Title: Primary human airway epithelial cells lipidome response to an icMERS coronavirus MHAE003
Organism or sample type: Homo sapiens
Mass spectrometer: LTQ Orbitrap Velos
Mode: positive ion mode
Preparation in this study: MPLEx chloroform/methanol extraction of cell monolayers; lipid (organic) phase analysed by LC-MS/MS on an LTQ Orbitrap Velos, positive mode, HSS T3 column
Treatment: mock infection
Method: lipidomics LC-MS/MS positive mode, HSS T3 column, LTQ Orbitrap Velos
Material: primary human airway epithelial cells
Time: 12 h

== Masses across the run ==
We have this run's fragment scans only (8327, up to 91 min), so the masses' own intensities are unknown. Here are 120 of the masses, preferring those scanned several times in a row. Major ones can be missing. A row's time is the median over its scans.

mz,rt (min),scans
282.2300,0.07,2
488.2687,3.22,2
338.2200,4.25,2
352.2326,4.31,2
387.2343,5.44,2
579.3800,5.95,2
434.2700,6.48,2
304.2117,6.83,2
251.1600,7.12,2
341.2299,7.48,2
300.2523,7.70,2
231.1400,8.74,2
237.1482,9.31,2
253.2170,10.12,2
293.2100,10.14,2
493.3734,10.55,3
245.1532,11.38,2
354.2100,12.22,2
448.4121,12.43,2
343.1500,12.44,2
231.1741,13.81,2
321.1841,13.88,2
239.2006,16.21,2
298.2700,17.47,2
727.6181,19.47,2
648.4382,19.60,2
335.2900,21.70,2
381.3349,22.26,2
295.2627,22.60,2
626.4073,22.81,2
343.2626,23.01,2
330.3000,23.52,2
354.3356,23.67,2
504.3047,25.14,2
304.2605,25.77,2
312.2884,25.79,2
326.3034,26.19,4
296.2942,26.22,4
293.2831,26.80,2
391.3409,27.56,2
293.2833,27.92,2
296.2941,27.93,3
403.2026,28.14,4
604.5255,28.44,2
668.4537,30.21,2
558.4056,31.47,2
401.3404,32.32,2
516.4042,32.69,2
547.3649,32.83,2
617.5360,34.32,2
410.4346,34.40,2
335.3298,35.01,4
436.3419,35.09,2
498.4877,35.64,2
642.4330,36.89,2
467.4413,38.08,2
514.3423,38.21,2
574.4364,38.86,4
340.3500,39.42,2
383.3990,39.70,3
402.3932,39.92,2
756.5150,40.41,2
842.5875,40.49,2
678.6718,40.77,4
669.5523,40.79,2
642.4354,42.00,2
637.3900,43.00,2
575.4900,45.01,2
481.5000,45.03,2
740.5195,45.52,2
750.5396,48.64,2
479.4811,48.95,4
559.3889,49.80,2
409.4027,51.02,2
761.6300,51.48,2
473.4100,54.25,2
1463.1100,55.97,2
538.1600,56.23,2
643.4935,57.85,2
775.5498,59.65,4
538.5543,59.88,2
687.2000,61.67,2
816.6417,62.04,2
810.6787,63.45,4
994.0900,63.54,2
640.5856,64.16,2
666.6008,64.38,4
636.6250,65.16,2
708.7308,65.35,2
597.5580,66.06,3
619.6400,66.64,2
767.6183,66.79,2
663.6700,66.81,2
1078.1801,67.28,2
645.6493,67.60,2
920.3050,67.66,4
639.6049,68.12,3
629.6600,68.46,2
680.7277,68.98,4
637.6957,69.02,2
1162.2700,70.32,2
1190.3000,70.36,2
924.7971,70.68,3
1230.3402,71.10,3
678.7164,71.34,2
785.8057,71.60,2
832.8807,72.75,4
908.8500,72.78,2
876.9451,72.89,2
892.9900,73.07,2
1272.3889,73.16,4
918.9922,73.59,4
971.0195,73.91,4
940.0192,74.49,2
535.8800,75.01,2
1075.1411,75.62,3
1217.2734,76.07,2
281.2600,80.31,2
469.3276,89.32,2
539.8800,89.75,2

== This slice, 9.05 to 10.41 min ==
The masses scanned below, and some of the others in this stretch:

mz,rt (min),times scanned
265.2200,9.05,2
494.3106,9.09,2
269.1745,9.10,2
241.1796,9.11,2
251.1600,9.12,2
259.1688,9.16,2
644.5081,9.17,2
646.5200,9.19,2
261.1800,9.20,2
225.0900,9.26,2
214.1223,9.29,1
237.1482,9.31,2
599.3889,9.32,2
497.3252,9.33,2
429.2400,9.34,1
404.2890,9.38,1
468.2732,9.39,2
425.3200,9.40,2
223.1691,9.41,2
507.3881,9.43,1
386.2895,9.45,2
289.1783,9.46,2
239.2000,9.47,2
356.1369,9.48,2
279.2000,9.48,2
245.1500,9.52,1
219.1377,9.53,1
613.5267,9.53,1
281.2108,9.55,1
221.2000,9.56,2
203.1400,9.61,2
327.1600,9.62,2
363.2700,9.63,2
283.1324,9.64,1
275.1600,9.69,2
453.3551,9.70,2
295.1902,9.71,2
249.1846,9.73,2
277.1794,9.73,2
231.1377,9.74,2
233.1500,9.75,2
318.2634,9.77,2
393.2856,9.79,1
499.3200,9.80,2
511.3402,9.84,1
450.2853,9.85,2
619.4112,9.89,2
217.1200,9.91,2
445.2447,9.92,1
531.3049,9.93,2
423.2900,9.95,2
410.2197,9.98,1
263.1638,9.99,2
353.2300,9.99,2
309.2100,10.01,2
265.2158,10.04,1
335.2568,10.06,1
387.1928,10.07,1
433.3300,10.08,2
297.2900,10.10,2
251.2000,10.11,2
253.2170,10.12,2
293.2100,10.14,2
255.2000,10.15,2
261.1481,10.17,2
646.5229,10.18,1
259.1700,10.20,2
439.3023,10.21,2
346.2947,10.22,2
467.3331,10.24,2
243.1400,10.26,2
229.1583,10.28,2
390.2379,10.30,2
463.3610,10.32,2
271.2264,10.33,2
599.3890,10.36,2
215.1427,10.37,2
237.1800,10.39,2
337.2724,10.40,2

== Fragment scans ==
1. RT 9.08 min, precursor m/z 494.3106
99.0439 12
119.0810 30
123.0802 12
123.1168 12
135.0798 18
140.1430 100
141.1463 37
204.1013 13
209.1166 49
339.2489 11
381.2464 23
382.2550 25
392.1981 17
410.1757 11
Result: Fragments with one fitting formula: 140.1430 C9H18N+, 123.1168 C9H15+, 119.0810 C4H11N2O2+. No formula scored well. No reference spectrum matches.

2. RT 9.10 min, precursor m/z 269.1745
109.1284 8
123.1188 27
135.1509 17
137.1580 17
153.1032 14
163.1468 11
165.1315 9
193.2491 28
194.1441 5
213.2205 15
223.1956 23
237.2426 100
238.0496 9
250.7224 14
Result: Composition C15H25O4+; not identified further. This scan alone may not settle the call. Much of the strong signal is not assigned to this ion.

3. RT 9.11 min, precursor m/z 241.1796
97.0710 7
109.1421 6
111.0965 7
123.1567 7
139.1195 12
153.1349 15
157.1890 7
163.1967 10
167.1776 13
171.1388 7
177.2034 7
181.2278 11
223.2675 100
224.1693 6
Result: Composition C14H25O3+; not identified further. This scan alone may not settle the call. Much of the strong signal is not assigned to this ion.

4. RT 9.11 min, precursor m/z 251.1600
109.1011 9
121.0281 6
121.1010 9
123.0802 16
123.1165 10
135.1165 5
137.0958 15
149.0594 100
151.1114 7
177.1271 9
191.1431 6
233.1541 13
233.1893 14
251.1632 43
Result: Fragments with one fitting formula: 123.1165 C9H15+, 109.1011 C8H13+. No formula scored well. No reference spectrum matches.

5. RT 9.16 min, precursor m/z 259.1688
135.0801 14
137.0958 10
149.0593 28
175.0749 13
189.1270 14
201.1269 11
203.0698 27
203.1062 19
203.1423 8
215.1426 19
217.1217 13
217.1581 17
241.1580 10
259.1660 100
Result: Precursor loses H2O to 241.1580, C2H2O to 217.1581, C3H6 to 217.1217, C4H8 to 203.1062. No formula scored well. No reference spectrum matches.

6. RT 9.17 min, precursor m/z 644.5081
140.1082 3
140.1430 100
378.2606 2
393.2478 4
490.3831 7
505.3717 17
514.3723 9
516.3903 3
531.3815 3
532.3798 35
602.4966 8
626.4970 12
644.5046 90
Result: Precursor loses H2O to 626.4970. Fragments with one fitting formula: 140.1430 C9H18N+. No formula scored well. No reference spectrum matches.

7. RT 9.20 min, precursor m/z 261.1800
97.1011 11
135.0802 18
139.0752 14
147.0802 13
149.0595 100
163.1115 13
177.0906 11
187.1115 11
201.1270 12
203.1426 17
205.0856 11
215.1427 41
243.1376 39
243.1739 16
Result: Fragments with one fitting formula: 97.1011 C7H13+. No formula scored well. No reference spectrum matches.

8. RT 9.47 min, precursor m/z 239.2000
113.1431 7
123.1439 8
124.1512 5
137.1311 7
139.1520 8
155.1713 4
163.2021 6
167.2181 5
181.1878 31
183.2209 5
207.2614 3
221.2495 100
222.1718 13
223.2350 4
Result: Best ion formula, uncertain: C15H27O2+. This scan alone may not settle the call. Much of the strong signal is not assigned to this ion.

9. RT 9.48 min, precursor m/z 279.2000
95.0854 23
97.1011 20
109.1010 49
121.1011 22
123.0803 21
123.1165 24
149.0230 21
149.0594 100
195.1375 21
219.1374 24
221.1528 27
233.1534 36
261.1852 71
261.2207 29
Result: No formula scored well. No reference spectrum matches.

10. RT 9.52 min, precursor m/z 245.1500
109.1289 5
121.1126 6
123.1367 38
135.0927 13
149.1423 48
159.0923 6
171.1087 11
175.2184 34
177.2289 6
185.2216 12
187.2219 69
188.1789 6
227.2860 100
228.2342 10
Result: Composition C14H22NaO2+; not identified further. Another ion of the same compound would help confirm this. Much of the strong signal is not assigned to this ion.

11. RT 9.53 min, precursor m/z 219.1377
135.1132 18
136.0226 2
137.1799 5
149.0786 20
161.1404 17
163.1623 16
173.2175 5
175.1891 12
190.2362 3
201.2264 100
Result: Best ion formula, uncertain: C14H19O2+. This scan alone may not settle the call. Much of the strong signal is not assigned to this ion.

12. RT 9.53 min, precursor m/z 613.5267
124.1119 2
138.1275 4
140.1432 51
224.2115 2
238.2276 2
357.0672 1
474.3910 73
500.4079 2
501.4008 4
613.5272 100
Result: Fragments with one fitting formula: 140.1432 C9H18N+. Tentative formulas, best first: C39H69N2O3+, score 0.18. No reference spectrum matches.

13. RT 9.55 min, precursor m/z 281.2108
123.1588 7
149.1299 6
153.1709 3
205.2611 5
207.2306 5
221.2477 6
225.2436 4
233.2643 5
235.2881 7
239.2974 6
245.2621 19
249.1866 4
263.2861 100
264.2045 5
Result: Best ion formula, uncertain: C17H29O3+. This scan alone may not settle the call. Much of the strong signal is not assigned to this ion.

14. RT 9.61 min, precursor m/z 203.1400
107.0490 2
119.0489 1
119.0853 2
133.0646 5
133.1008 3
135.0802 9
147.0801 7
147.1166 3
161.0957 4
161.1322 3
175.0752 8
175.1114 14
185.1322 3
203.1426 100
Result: C14H19O+; most likely C14H18O as [M+H]+. No structure assigned. (p = 0.79).
Peak formulas, by exact mass: 107.0490 = C7H7O+ loss of C7H12 | 119.0489 = C8H7O+ loss of C6H12 | 119.0853 = C9H11+ loss of C5H8O | 133.0646 = C9H9O+ loss of C5H10 | 133.1008 = C10H13+ loss of C4H6O | 135.0802 = C9H11O+ loss of C5H8 | 147.0801 = C10H11O+ loss of C4H8 | 147.1166 = C11H15+ loss of C3H4O | 161.0957 = C11H13O+ loss of C3H6 | 161.1322 = C12H17+ loss of C2H2O | 175.1114 = C12H15O+ loss of C2H4 | 185.1322 = C14H17+ loss of H2O | 203.1426 = C14H19O+ (precursor)

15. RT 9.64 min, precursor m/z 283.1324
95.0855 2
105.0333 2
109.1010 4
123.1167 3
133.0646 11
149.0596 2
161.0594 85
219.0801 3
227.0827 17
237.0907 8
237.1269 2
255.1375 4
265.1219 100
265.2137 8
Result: Composition C18H19O3+; not identified further. (p = 0.92).
Peak formulas, by exact mass: 109.1010 = C8H13+ loss of C10H6O3 | 133.0646 = C9H9O+ loss of C9H10O2 | 161.0594 = C10H9O2+ loss of C8H10O | 237.0907 = C16H13O2+ loss of C2H6O | 255.1375 = C17H19O2+ loss of CO | 265.1219 = C18H17O2+ loss of H2O

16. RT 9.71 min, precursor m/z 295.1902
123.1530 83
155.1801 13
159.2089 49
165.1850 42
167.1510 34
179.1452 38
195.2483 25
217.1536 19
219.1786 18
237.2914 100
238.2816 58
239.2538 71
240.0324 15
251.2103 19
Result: Best ion formula, uncertain: C17H27O4+. This scan alone may not settle the call. Much of the strong signal is not assigned to this ion.

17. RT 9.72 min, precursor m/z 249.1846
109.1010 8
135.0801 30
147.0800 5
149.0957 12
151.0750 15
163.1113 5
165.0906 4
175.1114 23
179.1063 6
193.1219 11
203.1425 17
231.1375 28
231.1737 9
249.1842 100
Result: C16H25O2+; most likely C16H24O2 as [M+H]+. No structure assigned. (p = 0.85).
Peak formulas, by exact mass: 109.1010 = C8H13+ loss of C8H12O2 | 135.0801 = C9H11O+ loss of C7H14O | 147.0800 = C10H11O+ loss of C6H14O | 149.0957 = C10H13O+ loss of C6H12O | 151.0750 = C9H11O2+ loss of C7H14 | 163.1113 = C11H15O+ loss of C5H10O | 165.0906 = C10H13O2+ loss of C6H12 | 175.1114 = C12H15O+ loss of C4H10O | 179.1063 = C11H15O2+ loss of C5H10 | 193.1219 = C12H17O2+ loss of C4H8 | 203.1425 = C14H19O+ loss of C2H6O | 231.1737 = C16H23O+ loss of H2O | 249.1842 = C16H25O2+ (precursor)
Candidates for C16H24O2 [M+H]+, with the chance of each: Phenethyl octanoate, CCCCCCCC(=O)OCCc1ccccc1, p=0.14 | none of these, p=0.86

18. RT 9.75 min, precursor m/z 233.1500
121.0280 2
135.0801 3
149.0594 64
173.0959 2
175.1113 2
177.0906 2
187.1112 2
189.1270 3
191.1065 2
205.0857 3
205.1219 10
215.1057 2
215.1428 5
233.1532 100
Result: C15H21O2+; most likely C15H20O2 as [M+H]+. No structure assigned. (p = 0.77).
Peak formulas, by exact mass: 135.0801 = C9H11O+ loss of C6H10O | 149.0594 = C9H9O2+ loss of C6H12 | 189.1270 = C13H17O+ loss of C2H4O | 205.1219 = C13H17O2+ loss of C2H4 | 215.1428 = C15H19O+ loss of H2O | 233.1532 = C15H21O2+ (precursor)

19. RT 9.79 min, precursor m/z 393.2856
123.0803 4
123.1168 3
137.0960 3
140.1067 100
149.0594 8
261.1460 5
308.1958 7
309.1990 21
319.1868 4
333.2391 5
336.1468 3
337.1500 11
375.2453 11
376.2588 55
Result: Best ion formula, uncertain: C21H37N4O3+. This scan alone may not settle the call. (p = 0.72).
Peak formulas, by exact mass: 123.0803 = C8H11O+ | 140.1067 = C8H14NO+ | 149.0594 = C9H9O2+ | 308.1958 = C16H26N3O3+ loss of C5H11N | 376.2588 = C21H34N3O3+ loss of NH3

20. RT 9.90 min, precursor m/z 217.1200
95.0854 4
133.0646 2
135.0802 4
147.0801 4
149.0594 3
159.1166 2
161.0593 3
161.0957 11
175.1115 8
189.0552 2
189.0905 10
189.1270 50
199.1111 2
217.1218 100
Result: C14H17O2+; most likely C14H16O2 as [M+H]+. No structure assigned. (p = 0.74).
Peak formulas, by exact mass: 95.0854 = C7H11+ loss of C7H6O2 | 133.0646 = C9H9O+ loss of C5H8O | 135.0802 = C9H11O+ loss of C5H6O | 147.0801 = C10H11O+ loss of C4H6O | 149.0594 = C9H9O2+ loss of C5H8 | 161.0593 = C10H9O2+ loss of C4H8 | 161.0957 = C11H13O+ loss of C3H4O | 175.1115 = C12H15O+ loss of C2H2O | 189.0905 = C12H13O2+ loss of C2H4 | 189.1270 = C13H17O+ loss of CO | 217.1218 = C14H17O2+ (precursor)

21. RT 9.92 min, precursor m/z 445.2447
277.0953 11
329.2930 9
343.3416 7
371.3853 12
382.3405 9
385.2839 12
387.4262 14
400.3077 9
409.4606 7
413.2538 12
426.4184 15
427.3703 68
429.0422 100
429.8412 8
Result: Likely siloxane background ion. This scan alone may not settle the call. (p = 0.91)

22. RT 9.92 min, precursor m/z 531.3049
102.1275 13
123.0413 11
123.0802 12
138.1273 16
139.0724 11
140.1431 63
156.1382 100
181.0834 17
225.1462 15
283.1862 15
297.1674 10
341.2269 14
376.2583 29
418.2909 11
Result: Fragments with one fitting formula: 140.1431 C9H18N+, 138.1273 C9H16N+, 102.1275 C6H16N+. No formula scored well. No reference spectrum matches.

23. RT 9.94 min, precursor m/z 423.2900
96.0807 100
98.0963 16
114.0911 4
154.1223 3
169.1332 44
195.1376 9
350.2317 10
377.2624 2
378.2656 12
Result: Fragments with one fitting formula: 98.0963 C6H12N+, 96.0807 C6H10N+. No formula scored well. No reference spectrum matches.

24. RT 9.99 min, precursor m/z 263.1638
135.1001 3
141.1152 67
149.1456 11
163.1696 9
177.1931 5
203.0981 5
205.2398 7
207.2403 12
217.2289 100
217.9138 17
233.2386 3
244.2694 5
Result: Composition C16H23O3+; not identified further. This scan alone may not settle the call. Much of the strong signal is not assigned to this ion.

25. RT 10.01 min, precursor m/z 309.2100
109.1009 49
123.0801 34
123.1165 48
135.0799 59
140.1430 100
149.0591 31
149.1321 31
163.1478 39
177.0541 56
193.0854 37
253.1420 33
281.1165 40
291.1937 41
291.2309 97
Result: Fragments with one fitting formula: 163.1478 C12H19+, 149.1321 C11H17+, 140.1430 C9H18N+, 123.1165 C9H15+, 109.1009 C8H13+. No formula scored well. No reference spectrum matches.

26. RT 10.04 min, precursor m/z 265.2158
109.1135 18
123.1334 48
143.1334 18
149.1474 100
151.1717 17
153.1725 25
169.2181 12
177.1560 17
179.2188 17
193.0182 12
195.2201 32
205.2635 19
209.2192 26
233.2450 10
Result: Best ion formula, uncertain: C17H29O2+. This scan alone may not settle the call. Much of the strong signal is not assigned to this ion.

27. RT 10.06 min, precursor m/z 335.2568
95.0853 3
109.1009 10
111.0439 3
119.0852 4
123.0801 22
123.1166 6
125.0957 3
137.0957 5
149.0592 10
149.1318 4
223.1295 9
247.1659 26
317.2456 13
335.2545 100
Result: Precursor loses H2O to 317.2456. Fragments with one fitting formula: 149.1318 C11H17+, 123.1166 C9H15+, 119.0852 C9H11+, 109.1009 C8H13+, 95.0853 C7H11+. No formula scored well. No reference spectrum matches.

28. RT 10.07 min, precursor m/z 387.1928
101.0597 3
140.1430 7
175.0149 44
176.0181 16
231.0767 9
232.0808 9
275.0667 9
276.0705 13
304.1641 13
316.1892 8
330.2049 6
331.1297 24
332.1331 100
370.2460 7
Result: Precursor loses C4H8 to 331.1297. Fragments with one fitting formula: 140.1430 C9H18N+. No formula scored well. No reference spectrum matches.

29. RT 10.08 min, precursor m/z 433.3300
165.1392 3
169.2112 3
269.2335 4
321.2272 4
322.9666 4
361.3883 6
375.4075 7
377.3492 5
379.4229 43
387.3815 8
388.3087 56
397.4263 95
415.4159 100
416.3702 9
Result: Composition C27H45O4+; not identified further. This scan alone may not settle the call. Much of the strong signal is not assigned to this ion.

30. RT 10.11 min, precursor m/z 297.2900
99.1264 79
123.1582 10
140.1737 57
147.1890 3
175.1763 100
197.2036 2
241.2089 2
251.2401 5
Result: Composition C18H37N2O+; not identified further. This scan alone may not settle the call. Much of the strong signal is not assigned to this ion.

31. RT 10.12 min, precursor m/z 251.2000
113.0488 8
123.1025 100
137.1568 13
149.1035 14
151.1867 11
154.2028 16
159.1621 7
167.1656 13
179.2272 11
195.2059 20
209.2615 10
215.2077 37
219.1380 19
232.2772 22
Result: Composition C16H27O2+; not identified further. This scan alone may not settle the call. Much of the strong signal is not assigned to this ion.

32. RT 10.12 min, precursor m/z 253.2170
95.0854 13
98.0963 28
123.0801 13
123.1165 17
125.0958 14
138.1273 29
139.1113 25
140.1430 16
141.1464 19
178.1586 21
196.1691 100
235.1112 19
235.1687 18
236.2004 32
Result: Fragments with one fitting formula: 123.1165 C9H15+, 95.0854 C7H11+. No formula scored well. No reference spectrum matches.

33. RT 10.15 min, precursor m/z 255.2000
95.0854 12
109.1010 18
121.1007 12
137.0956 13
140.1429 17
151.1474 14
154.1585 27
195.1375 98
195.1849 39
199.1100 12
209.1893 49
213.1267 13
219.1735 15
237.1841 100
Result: No formula scored well. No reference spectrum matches.

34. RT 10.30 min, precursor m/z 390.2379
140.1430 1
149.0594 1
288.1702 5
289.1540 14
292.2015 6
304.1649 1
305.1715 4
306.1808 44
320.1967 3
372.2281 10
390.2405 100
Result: C21H32N3O4+; most likely C21H31N3O4 as [M+H]+. No structure assigned. (p = 0.93).
Peak formulas, by exact mass: 288.1702 = C16H22N3O2+ loss of C5H10O2 | 289.1540 = C16H21N2O3+ loss of C5H11NO | 292.2015 = C16H26N3O2+ loss of C5H6O2 | 306.1808 = C16H24N3O3+ loss of C5H8O | 320.1967 = C17H26N3O3+ loss of C4H6O | 372.2281 = C21H30N3O3+ loss of H2O | 390.2405 = C21H32N3O4+ (precursor)

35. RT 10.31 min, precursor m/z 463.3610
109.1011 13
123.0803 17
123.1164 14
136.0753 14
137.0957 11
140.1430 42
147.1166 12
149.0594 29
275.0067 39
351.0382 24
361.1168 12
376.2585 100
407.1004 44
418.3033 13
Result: Precursor loses C2H7N to 418.3033. Fragments with one fitting formula: 147.1166 C11H15+, 140.1430 C9H18N+, 123.1164 C9H15+, 109.1011 C8H13+. No formula scored well. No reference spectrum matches.

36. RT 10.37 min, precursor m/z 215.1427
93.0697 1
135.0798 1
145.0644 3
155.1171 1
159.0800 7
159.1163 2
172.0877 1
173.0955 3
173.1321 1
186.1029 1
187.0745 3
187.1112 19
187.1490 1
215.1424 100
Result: Composition C15H19O+; not identified further. (p = 1.00).
Peak formulas, by exact mass: 93.0697 = C7H9+ loss of C8H10O | 135.0798 = C9H11O+ loss of C6H8 | 145.0644 = C10H9O+ loss of C5H10 | 159.0800 = C11H11O+ loss of C4H8 | 159.1163 = C12H15+ loss of C3H4O | 173.0955 = C12H13O+ loss of C3H6 | 173.1321 = C13H17+ loss of C2H2O | 187.1112 = C13H15O+ loss of C2H4 | 215.1424 = C15H19O+ (precursor)

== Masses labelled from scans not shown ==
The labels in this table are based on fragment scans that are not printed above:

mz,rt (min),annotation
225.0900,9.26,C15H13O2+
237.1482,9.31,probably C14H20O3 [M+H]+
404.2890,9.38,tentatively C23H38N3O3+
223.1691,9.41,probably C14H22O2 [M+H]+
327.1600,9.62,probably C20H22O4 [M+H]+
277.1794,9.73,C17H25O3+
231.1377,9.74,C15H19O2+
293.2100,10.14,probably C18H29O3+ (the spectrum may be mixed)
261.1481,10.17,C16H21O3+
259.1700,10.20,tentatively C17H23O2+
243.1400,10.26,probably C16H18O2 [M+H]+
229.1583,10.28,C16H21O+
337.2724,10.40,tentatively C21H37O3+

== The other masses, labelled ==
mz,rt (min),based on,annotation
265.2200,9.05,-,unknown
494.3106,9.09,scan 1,unknown
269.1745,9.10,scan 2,probably C15H25O4+ (the spectrum may be mixed)
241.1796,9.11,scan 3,probably C14H25O3+ (the spectrum may be mixed)
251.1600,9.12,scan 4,unknown
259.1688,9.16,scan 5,unknown
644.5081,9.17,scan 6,unknown
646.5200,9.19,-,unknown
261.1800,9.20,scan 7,unknown
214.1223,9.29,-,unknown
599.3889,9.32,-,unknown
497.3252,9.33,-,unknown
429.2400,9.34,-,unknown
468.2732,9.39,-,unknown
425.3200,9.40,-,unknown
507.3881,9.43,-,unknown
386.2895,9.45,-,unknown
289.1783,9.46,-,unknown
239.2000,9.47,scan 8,tentatively C15H27O2+ (the spectrum may be mixed)
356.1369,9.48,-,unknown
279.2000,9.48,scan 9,unknown
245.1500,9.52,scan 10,probably C14H22NaO2+ (the spectrum may be mixed)
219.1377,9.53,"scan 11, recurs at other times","tentatively C14H19O2+ (the spectrum may be mixed) (perhaps background, or a peak's tail)"
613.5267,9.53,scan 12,unknown
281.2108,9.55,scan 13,tentatively C17H29O3+ (the spectrum may be mixed)
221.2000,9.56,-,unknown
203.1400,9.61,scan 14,probably C14H18O [M+H]+
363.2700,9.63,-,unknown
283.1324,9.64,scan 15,C18H19O3+
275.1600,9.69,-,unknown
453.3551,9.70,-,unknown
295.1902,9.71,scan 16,tentatively C17H27O4+ (the spectrum may be mixed)
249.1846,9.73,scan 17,probably C16H24O2 [M+H]+
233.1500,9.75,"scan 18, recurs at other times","probably C15H20O2 [M+H]+ (perhaps background, or a peak's tail)"
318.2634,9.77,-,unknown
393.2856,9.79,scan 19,tentatively C21H37N4O3+
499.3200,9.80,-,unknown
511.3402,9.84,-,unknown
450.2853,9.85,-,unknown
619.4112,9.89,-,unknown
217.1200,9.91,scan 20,probably C14H16O2 [M+H]+
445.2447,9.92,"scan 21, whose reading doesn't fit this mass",unknown
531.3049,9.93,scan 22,unknown
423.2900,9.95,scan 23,unknown
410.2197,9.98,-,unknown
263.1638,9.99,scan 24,probably C16H23O3+ (the spectrum may be mixed)
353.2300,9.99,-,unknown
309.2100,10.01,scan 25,unknown
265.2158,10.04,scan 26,tentatively C17H29O2+ (the spectrum may be mixed)
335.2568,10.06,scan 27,unknown
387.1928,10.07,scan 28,unknown
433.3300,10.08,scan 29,probably C27H45O4+ (the spectrum may be mixed)
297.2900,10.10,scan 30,probably C18H37N2O+ (the spectrum may be mixed)
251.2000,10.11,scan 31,probably C16H27O2+ (the spectrum may be mixed)
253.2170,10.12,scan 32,unknown
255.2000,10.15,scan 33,unknown
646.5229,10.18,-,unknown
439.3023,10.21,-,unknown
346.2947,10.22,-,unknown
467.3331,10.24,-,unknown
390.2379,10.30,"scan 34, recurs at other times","probably C21H31N3O4 [M+H]+ (perhaps background, or a peak's tail)"
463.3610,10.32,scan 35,unknown
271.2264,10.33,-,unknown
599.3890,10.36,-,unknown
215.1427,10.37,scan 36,C15H19O+
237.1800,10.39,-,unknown